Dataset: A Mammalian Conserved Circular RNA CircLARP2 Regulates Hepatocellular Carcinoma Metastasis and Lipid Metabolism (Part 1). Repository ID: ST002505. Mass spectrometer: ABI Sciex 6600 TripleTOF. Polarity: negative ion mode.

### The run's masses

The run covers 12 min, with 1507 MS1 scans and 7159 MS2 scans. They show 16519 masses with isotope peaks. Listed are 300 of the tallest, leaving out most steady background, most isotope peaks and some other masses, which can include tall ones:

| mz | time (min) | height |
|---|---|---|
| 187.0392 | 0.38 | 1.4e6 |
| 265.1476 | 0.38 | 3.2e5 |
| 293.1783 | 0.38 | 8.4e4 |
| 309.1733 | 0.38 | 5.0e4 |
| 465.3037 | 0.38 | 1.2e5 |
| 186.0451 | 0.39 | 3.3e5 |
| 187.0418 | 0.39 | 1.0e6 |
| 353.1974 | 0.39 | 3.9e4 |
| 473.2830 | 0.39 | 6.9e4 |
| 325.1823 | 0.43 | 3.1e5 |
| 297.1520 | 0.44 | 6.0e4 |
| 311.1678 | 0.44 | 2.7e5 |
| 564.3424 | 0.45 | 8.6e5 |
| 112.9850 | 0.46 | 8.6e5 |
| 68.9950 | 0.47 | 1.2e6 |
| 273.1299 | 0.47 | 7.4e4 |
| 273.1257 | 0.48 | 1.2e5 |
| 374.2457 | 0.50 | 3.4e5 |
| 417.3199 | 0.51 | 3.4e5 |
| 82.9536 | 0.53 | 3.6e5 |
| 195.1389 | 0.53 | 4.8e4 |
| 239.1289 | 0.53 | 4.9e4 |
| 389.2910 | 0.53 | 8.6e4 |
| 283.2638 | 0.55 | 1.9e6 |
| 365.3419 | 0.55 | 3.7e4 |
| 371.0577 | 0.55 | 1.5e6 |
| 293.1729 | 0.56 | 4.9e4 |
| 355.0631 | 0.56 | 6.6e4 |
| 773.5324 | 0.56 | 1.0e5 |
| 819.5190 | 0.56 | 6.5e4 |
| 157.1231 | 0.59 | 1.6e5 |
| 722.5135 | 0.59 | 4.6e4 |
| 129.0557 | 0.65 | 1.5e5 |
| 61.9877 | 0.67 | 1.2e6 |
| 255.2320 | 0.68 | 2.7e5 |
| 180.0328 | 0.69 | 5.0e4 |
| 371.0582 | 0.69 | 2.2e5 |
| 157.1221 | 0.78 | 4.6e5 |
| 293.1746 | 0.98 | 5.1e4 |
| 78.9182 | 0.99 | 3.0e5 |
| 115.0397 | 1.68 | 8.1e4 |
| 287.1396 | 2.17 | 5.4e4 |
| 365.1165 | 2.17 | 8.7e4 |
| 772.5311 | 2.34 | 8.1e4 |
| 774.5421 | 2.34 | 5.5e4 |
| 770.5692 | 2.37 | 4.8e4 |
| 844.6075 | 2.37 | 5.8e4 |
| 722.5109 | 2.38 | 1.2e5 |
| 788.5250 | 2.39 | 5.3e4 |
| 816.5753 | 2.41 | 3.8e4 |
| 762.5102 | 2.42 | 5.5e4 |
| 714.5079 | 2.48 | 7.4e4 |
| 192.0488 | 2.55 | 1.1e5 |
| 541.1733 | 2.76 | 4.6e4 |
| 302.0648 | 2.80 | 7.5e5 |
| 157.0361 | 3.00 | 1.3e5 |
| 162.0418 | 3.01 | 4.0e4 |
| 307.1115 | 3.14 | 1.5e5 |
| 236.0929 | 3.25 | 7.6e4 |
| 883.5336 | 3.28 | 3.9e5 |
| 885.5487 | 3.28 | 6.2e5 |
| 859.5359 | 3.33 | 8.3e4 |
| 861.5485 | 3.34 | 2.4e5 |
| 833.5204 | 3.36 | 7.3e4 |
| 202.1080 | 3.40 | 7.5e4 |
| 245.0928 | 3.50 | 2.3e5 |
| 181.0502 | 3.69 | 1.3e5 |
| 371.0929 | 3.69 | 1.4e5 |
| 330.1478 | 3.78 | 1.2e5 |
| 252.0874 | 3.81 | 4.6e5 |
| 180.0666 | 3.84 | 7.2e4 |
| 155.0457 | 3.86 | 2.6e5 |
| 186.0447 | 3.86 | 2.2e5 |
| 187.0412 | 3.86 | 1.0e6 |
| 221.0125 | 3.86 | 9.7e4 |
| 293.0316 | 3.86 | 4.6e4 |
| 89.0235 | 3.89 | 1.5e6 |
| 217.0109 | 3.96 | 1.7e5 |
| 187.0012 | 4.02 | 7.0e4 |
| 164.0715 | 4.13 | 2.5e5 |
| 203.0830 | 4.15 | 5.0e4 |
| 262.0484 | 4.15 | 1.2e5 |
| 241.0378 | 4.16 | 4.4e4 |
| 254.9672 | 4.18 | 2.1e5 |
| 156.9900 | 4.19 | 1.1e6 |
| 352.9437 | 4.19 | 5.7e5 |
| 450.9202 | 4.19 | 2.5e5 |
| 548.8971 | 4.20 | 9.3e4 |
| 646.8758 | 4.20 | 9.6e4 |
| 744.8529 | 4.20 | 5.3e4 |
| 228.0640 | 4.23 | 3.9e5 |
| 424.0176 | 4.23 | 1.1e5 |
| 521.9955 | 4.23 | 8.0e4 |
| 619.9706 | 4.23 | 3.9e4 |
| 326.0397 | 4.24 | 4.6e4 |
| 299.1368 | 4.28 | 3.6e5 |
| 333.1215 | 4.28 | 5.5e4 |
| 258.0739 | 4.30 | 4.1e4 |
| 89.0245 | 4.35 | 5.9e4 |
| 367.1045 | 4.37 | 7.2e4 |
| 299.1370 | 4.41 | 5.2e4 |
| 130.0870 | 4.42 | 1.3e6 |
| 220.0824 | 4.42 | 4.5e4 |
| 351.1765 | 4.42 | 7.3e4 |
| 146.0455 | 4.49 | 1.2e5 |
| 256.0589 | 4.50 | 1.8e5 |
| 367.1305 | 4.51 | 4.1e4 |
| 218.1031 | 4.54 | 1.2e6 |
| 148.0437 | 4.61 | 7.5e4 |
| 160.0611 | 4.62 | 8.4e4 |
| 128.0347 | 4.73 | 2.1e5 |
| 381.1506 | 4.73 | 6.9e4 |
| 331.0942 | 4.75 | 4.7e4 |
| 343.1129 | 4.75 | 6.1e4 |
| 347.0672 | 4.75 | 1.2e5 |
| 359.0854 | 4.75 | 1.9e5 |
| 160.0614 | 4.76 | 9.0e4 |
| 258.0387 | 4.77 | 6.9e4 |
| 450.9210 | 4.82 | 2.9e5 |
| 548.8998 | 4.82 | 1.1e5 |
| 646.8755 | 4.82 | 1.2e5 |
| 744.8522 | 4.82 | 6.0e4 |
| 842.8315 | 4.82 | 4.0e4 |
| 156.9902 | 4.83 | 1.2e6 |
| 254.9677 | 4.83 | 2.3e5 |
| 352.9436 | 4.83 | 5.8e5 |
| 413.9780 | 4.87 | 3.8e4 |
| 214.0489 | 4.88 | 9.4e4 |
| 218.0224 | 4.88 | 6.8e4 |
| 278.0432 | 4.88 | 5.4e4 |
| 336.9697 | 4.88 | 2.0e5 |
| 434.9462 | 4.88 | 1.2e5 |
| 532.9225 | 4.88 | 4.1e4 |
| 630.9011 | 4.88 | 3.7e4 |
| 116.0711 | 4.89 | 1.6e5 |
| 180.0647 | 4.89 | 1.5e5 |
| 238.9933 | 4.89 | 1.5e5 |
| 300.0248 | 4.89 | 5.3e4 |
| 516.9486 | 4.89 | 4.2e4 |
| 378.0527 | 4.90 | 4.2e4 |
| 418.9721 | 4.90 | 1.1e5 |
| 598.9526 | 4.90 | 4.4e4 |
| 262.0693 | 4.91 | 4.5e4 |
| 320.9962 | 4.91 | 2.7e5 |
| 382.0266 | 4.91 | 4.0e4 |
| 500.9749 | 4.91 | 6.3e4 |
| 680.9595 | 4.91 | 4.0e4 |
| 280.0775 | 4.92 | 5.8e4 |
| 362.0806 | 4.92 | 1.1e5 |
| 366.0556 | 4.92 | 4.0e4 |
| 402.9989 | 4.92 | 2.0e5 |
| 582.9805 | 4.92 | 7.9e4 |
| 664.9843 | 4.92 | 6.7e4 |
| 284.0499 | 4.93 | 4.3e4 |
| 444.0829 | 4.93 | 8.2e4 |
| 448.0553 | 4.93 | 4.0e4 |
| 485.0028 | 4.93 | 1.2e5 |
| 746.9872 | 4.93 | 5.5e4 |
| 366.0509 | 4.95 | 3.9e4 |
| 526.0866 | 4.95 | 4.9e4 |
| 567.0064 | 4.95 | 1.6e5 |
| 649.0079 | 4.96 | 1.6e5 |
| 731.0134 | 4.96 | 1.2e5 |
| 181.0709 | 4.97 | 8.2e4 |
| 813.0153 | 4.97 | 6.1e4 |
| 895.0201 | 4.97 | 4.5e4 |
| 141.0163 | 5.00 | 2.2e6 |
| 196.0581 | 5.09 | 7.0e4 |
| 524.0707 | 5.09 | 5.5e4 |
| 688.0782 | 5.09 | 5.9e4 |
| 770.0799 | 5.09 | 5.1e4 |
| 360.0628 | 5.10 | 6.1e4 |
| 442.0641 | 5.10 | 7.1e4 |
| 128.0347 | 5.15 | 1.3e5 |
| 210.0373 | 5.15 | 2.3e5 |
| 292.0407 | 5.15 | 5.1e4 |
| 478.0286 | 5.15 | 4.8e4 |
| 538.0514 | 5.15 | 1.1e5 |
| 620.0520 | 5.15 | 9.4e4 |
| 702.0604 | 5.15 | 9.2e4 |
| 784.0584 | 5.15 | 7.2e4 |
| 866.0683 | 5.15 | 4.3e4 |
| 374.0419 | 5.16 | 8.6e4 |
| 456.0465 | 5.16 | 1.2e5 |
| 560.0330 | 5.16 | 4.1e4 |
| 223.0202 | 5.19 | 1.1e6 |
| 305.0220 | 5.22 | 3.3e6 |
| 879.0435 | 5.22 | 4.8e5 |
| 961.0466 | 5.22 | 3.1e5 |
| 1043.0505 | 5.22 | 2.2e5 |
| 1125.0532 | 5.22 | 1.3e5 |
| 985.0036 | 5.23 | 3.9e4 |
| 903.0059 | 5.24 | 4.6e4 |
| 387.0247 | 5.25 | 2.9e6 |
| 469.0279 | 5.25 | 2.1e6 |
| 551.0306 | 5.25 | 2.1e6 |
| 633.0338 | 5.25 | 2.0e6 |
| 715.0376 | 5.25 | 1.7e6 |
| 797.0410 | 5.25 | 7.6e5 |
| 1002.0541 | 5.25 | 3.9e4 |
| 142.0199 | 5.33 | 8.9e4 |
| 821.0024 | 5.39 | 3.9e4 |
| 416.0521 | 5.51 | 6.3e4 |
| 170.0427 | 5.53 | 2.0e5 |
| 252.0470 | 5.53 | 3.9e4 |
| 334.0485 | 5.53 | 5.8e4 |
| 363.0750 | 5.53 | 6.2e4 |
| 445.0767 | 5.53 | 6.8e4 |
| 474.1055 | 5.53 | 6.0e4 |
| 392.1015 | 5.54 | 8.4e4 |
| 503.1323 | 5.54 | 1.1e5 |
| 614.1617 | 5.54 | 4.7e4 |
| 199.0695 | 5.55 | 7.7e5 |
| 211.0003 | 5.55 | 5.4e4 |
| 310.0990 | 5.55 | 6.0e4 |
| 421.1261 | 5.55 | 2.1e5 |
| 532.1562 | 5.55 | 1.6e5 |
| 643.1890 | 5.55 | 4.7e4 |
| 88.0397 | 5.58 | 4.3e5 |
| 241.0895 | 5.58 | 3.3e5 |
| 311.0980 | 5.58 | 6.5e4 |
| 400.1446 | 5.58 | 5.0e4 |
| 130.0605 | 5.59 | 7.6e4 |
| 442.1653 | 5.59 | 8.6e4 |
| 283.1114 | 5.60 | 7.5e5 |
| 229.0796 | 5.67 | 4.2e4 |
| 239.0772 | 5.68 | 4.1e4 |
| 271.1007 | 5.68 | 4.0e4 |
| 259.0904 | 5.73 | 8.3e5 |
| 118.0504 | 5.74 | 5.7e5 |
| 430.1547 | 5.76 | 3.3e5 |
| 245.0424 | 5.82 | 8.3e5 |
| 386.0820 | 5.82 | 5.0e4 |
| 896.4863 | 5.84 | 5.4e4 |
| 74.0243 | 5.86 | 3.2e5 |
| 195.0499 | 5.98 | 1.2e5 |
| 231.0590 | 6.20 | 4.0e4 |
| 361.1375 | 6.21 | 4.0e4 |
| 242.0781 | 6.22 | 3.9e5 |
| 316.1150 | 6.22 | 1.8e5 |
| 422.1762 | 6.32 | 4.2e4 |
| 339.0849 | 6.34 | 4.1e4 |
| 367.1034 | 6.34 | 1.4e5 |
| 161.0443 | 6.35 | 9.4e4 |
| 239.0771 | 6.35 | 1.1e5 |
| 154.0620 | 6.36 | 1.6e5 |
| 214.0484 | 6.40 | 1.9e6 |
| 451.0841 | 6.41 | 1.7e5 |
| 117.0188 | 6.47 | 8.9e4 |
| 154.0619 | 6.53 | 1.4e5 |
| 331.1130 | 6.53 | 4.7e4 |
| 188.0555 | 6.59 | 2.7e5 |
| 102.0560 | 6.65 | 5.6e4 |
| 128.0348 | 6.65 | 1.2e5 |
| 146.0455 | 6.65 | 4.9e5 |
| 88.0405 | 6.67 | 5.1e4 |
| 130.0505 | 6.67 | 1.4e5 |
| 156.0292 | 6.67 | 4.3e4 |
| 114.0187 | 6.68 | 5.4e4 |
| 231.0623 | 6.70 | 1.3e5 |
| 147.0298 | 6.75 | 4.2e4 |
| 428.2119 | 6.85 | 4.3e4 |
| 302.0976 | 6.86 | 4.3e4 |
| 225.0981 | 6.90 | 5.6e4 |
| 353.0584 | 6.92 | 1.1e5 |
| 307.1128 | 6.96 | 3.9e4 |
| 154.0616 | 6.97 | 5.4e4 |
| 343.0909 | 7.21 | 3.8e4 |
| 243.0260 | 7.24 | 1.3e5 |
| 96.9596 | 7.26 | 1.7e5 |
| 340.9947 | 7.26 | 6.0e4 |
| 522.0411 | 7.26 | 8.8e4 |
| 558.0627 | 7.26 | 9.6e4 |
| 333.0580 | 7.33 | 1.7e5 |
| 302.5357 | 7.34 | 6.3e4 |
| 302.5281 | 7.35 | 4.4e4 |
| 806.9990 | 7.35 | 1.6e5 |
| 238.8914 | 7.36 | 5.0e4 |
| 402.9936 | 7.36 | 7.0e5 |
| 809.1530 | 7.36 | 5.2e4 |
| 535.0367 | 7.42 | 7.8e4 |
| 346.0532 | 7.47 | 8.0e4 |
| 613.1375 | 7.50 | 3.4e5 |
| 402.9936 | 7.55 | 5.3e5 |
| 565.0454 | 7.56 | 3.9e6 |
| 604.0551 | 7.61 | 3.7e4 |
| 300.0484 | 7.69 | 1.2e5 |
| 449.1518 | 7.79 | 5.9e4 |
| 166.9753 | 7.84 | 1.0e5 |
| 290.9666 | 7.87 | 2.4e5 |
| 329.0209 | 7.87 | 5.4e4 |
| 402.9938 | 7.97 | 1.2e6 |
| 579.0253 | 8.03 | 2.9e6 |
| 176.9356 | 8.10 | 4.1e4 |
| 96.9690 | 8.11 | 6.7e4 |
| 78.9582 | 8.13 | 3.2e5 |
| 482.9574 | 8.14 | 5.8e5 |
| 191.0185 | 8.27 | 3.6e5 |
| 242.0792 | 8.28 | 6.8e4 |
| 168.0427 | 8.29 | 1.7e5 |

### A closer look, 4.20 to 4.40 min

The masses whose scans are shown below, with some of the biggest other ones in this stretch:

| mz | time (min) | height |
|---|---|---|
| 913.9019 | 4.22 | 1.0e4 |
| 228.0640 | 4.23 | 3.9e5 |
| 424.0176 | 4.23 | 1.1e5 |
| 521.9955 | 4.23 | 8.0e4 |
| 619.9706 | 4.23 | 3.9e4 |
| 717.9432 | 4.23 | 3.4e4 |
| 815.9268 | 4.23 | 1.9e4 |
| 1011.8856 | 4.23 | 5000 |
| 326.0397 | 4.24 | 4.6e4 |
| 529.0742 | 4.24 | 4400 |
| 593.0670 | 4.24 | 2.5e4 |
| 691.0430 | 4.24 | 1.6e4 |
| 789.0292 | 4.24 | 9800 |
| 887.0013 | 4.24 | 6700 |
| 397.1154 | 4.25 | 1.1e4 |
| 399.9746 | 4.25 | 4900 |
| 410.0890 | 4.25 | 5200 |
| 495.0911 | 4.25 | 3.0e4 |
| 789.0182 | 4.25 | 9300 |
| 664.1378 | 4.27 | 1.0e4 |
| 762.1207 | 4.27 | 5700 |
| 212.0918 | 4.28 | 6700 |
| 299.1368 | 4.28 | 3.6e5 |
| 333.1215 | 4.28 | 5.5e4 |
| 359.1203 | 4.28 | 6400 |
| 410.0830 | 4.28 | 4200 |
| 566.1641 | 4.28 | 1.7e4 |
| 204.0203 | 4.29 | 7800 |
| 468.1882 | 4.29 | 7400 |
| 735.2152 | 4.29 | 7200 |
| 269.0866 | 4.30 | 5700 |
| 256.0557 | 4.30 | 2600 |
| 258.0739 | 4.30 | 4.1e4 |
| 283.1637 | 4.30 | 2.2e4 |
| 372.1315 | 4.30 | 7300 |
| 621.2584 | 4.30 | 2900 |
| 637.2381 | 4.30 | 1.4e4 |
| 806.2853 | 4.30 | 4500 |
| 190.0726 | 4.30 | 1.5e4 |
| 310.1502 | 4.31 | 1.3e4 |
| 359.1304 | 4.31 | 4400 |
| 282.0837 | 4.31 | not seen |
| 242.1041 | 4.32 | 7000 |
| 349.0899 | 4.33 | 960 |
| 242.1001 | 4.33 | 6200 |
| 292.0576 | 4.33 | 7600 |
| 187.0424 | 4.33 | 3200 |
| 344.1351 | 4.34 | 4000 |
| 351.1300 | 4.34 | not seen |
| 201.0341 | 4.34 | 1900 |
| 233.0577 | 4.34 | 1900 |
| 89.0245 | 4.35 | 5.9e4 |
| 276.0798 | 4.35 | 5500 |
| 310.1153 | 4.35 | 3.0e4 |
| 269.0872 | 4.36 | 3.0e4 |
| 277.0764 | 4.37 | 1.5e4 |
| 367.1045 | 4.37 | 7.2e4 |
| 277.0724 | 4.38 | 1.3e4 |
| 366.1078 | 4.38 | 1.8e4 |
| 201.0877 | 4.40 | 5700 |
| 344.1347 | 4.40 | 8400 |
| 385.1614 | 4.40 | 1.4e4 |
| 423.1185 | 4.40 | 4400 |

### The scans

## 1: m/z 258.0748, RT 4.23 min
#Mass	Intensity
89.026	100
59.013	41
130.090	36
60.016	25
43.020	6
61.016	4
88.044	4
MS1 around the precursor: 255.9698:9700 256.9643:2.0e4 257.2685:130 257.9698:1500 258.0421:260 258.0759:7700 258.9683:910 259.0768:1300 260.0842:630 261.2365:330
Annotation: Ranked ion formulas (unconfirmed): C7H17NO7P- 0.64. Assuming C7H17NO7P-: assigned ions: 59.013 C2H3O2-, 43.020 C2H3O-.

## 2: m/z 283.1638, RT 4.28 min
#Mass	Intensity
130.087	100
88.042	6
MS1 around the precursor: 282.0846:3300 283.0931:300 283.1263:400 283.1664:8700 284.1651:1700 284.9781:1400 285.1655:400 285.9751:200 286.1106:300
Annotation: Ranked ion formulas (unconfirmed): C14H23N2O4- 0.10.

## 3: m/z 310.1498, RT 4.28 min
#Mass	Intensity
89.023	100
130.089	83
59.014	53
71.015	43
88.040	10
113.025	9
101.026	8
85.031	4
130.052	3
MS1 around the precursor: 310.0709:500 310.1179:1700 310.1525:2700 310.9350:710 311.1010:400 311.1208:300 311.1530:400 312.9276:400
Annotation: Tentative composition C12H24NO8-.
Peak assignments:
m/z 113.025 C5H5O3-
m/z 89.023 C3H5O3-
m/z 88.040 C3H6NO2-
m/z 71.015 C3H3O2-
m/z 59.014 C2H3O2-

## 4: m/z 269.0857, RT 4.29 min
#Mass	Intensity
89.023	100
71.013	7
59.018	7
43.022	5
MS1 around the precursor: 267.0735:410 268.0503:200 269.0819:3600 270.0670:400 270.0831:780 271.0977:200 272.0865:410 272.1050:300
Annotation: Ion formula C9H17O9-; adduct and structure open.
Peak assignments:
m/z 89.023 C3H5O3-
m/z 71.013 C3H3O2-

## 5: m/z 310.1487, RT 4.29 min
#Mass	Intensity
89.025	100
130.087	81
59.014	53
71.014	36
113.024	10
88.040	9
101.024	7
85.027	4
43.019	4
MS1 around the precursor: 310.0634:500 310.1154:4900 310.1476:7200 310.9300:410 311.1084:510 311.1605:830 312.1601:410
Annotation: Tentative composition C12H24NO8-.
Peak assignments:
m/z 130.087 C6H12NO2-
m/z 113.024 C5H5O3-
m/z 101.024 C4H5O3-
m/z 89.025 C3H5O3-
m/z 88.040 C3H6NO2-
m/z 71.014 C3H3O2-
m/z 59.014 C2H3O2-

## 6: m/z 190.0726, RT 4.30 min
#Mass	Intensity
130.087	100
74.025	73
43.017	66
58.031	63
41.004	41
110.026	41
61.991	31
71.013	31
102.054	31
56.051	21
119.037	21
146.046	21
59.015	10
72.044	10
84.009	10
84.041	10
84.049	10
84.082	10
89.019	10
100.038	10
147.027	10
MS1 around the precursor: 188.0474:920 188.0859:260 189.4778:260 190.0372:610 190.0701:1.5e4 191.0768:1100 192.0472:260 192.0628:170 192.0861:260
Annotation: Ion formula C7H12NO5-; adduct and structure open. Class: Carboxylic acids and derivatives.
Peak assignments:
m/z 146.046 C5H8NO4- (C2H4O lost)
m/z 84.082 C5H10N-
m/z 84.009 C3H2NO2-
m/z 74.025 C2H4NO2-
m/z 72.044 C3H6NO-
m/z 71.013 C3H3O2-
m/z 59.015 C2H3O2-
m/z 56.051 C3H6N-
m/z 41.004 C2HO-

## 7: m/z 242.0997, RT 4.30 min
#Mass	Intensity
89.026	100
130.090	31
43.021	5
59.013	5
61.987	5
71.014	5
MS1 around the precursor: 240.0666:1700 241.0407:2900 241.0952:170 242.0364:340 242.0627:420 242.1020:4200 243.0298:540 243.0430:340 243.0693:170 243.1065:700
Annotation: Small ions: 71.014 C3H3O2-, 59.013 C2H3O2-.

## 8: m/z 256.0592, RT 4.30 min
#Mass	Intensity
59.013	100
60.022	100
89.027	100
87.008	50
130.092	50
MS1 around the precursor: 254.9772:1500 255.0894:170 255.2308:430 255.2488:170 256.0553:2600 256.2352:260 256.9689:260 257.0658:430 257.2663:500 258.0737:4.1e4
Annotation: Tentative composition C8H15ClNO6-. A better scan would help confirm this.
Peak assignments:
m/z 87.008 C3H3O3-
m/z 59.013 C2H3O2-

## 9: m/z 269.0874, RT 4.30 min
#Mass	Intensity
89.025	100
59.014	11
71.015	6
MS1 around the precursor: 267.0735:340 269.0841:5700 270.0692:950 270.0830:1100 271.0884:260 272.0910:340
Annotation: Ion formula C9H17O9-; adduct and structure open.
Peak assignments:
m/z 89.025 C3H5O3-
m/z 71.015 C3H3O2-
m/z 59.014 C2H3O2-

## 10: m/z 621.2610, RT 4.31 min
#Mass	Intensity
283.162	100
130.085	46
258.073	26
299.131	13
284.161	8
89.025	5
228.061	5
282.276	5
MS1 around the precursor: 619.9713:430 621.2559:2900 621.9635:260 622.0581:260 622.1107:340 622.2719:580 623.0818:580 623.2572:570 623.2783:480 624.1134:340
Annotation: Ranked ion formulas (unconfirmed): C25H41N4O14- 0.11.

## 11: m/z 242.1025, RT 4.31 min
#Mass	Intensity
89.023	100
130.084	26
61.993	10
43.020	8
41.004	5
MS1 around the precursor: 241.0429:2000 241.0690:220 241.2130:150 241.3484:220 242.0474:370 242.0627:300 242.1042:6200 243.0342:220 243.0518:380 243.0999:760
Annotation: Ranked ion formulas (unconfirmed): C11H16NO5- 0.81. The first would be C11H17NO5 as [M-H]-. Assuming C11H16NO5-: peaks explained: 89.023 C3H5O3-, 43.020 C2H3O-, 41.004 C2HO-.

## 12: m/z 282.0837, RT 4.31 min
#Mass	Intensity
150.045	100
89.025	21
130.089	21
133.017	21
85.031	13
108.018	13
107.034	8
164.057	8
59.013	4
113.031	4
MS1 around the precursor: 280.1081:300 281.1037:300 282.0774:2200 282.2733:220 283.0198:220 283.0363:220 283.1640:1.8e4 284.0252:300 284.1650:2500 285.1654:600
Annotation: Ion formula C10H12N5O5-; adduct and structure open.

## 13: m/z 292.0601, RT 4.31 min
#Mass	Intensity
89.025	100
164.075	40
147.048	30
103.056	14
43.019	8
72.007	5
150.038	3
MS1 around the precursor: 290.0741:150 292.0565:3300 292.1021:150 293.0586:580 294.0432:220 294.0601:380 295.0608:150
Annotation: Ranked ion formulas (unconfirmed): C9H14N3O6S- 0.52. The first would be C9H15N3O6S as [M-H]-. Assuming C9H14N3O6S-: fragments: 164.075 C6H14NO2S-, 147.048 C6H11O2S-, 103.056 C8H7-, 89.025 C3H5O3-, 43.019 C2H3O-.

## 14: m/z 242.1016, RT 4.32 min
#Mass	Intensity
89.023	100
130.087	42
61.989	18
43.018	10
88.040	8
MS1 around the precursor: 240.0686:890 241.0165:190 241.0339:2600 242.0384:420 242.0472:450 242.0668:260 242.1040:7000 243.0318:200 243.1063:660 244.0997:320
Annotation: Ranked ion formulas (unconfirmed): C11H16NO5- 0.54. Assuming C11H16NO5-: fragment formulas: 130.087 C6H12NO2-, 89.023 C3H5O3-, 88.040 C3H6NO2-, 43.018 C2H3O-.

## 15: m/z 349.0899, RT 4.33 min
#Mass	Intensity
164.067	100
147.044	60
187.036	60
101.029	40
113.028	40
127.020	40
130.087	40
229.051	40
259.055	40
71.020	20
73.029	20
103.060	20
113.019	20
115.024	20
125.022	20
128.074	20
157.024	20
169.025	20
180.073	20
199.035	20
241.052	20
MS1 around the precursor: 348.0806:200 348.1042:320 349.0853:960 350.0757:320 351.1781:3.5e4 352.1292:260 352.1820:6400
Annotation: Precursor loses C6H10O5 to 187.036, C6H12O6 to 169.025. Small ions: 73.029 C3H5O2-.

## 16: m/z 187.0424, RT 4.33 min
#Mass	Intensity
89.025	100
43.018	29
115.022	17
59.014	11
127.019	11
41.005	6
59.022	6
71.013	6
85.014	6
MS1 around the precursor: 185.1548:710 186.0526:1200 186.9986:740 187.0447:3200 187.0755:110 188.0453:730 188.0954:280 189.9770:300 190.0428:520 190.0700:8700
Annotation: Ranked ion formulas (unconfirmed): C8H11O3S- 0.85. The first would be C8H12O3S as [M-H]-. Assuming C8H11O3S-: peaks explained: 115.022 C5H7OS-, 89.025 C3H5O3-, 71.013 C3H3O2-, 59.014 C2H3O2-, 43.018 C2H3O-.

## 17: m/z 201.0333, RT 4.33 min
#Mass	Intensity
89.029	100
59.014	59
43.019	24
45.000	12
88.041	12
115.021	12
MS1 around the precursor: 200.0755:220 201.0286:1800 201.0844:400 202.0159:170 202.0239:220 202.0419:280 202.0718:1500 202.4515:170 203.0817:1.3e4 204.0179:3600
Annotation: C7H9N2O3S- fits the precursor's mass; [M-H]- of C7H10N2O3S. Structure not assigned.
Peak assignments:
m/z 115.021 C5H7OS- (C2H2N2O2 lost)
m/z 88.041 C3H6NO2-
m/z 59.014 C2H3O2-
m/z 43.019 C2H3O-

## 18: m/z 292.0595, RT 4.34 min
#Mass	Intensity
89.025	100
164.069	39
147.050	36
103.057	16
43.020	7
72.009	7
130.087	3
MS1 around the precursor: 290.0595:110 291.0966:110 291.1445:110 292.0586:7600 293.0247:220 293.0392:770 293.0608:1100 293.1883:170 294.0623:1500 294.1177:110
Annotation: Small ions: 72.009 C2H2NO2-, 43.020 C2H3O-.

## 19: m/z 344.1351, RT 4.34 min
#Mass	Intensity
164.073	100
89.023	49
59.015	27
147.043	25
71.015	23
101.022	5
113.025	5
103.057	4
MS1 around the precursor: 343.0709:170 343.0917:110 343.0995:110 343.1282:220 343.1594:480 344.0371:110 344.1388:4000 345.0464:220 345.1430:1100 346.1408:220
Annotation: Ion formula C15H22NO8-; adduct and structure open.
Peak assignments:
m/z 164.073 C9H10NO2-
m/z 113.025 C5H5O3-
m/z 89.023 C3H5O3-
m/z 71.015 C3H3O2-
m/z 59.015 C2H3O2-
Possible structures for C15H23NO8 [M-H]- (probability):
34% NC(Cc1ccccc1)C(=O)OC(O)C(O)C(O)C(O)C(O)CO
8% O=C(O)C(Cc1ccccc1)NC(O)C(O)C(O)C(O)C(O)CO
58% other

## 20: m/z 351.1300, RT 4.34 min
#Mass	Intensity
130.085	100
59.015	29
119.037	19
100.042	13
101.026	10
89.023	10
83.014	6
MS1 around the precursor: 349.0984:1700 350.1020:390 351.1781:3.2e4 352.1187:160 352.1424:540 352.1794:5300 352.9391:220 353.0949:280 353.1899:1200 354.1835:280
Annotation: Small ions: 89.023 C3H5O3-, 83.014 C4H3O2-, 59.015 C2H3O2-. Ranked ion formulas (unconfirmed): C15H19N4O6- 0.34.

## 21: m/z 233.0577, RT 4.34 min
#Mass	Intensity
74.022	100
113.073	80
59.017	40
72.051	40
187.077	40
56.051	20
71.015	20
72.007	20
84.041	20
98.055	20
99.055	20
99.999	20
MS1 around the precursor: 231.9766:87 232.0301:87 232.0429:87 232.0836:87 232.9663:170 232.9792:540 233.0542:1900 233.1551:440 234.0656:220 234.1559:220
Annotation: Ion formula C8H13N2O4S-; adduct and structure open. A better scan would help confirm this. Much of the strong signal is not assigned to this ion.

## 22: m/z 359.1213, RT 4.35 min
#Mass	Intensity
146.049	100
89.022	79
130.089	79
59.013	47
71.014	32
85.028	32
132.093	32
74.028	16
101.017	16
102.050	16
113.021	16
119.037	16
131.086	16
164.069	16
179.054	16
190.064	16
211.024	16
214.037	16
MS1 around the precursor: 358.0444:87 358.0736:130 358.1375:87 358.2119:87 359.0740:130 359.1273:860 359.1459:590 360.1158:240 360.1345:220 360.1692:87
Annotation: Small ions: 71.014 C3H3O2-, 59.013 C2H3O2-.

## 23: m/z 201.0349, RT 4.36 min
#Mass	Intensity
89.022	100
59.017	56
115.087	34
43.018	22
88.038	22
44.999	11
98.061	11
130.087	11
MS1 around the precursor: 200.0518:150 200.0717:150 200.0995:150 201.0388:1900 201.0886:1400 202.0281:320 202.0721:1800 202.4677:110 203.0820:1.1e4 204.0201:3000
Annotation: Small ions: 43.018 C2H3O-.

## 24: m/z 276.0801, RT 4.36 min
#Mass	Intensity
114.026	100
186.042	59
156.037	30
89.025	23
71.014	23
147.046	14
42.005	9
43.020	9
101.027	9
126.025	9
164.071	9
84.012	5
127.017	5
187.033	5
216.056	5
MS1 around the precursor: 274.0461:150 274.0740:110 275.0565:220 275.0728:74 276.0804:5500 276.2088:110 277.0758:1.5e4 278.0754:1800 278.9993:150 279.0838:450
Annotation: Precursor loses C6H10O5 to 114.026. Small ions: 71.014 C3H3O2-, 43.020 C2H3O-.

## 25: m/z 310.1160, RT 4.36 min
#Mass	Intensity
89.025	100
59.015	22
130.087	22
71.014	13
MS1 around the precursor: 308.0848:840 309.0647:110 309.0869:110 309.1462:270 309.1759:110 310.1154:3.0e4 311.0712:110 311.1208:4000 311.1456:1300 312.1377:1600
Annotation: Ion C11H20NO9-, likely [M-H]- of C11H21NO9; structure open.
Peak assignments:
m/z 130.087 C6H12NO2-
m/z 89.025 C3H5O3-
m/z 71.014 C3H3O2-
m/z 59.015 C2H3O2-

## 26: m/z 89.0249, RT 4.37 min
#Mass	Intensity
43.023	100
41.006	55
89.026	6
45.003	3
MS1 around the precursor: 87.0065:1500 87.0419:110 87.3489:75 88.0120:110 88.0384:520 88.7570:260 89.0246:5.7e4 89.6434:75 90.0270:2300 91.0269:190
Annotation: Comes out with scan 25, which has this ion among its fragments, so it may be a piece broken off in the ion source. Going by this scan only: Ion formula C3H5O3-; adduct and structure open. A better scan would help confirm this.

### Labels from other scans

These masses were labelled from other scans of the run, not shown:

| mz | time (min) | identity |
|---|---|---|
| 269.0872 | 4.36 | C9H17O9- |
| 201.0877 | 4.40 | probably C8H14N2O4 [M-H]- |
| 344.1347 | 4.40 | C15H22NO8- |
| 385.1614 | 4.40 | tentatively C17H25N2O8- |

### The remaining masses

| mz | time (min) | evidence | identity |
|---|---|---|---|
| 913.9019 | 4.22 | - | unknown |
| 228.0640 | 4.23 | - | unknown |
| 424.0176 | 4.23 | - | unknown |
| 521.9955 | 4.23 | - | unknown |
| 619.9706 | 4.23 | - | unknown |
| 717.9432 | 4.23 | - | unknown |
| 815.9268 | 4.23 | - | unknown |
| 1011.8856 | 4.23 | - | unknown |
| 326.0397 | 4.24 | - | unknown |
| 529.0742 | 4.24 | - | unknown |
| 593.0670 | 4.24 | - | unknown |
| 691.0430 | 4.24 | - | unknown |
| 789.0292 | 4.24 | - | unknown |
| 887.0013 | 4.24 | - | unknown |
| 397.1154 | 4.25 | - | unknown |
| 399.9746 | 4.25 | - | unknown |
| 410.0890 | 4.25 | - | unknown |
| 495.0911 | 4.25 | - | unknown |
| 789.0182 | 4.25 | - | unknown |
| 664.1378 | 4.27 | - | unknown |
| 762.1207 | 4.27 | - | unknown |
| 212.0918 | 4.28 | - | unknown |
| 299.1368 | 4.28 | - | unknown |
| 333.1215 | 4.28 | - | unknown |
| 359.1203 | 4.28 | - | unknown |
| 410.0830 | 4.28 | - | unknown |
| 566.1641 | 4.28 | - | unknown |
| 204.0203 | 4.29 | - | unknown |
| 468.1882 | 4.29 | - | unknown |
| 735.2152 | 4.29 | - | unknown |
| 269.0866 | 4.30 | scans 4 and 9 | C9H17O9- |
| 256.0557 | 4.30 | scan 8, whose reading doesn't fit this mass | unknown |
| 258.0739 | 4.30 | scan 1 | unknown |
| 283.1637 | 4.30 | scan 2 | unknown |
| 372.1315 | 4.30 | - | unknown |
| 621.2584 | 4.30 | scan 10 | unknown |
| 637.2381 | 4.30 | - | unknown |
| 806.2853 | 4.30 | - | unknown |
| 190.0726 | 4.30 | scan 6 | C7H12NO5- |
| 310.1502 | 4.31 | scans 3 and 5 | tentatively C12H24NO8- |
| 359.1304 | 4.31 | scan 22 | unknown |
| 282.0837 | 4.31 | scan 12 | probably C10H12N5O5- (not in the survey scan, so doubtful) |
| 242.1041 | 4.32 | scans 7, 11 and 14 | unknown |
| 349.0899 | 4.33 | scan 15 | unknown |
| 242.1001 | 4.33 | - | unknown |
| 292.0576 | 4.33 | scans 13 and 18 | unknown |
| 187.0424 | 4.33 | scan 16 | unknown |
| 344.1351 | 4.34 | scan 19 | C15H22NO8- |
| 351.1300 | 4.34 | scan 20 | unknown |
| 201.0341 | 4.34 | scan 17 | probably C7H10N2O3S [M-H]- |
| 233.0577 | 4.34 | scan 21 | probably C8H13N2O4S- (the spectrum may be mixed) |
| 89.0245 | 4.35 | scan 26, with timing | C3H5O3-, probably an in-source fragment of the molecule that gives 310.1153 (C11H21NO9) |
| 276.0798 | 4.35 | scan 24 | unknown |
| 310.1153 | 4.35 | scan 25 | probably C11H21NO9 [M-H]- |
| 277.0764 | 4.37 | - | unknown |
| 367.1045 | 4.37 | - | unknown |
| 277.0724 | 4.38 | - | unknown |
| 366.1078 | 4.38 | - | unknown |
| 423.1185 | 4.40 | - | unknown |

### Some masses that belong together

- At 4.35 min, 2 masses probably come from one molecule, C11H21NO9: 310.1153 [M-H]- and 89.0245 fragment.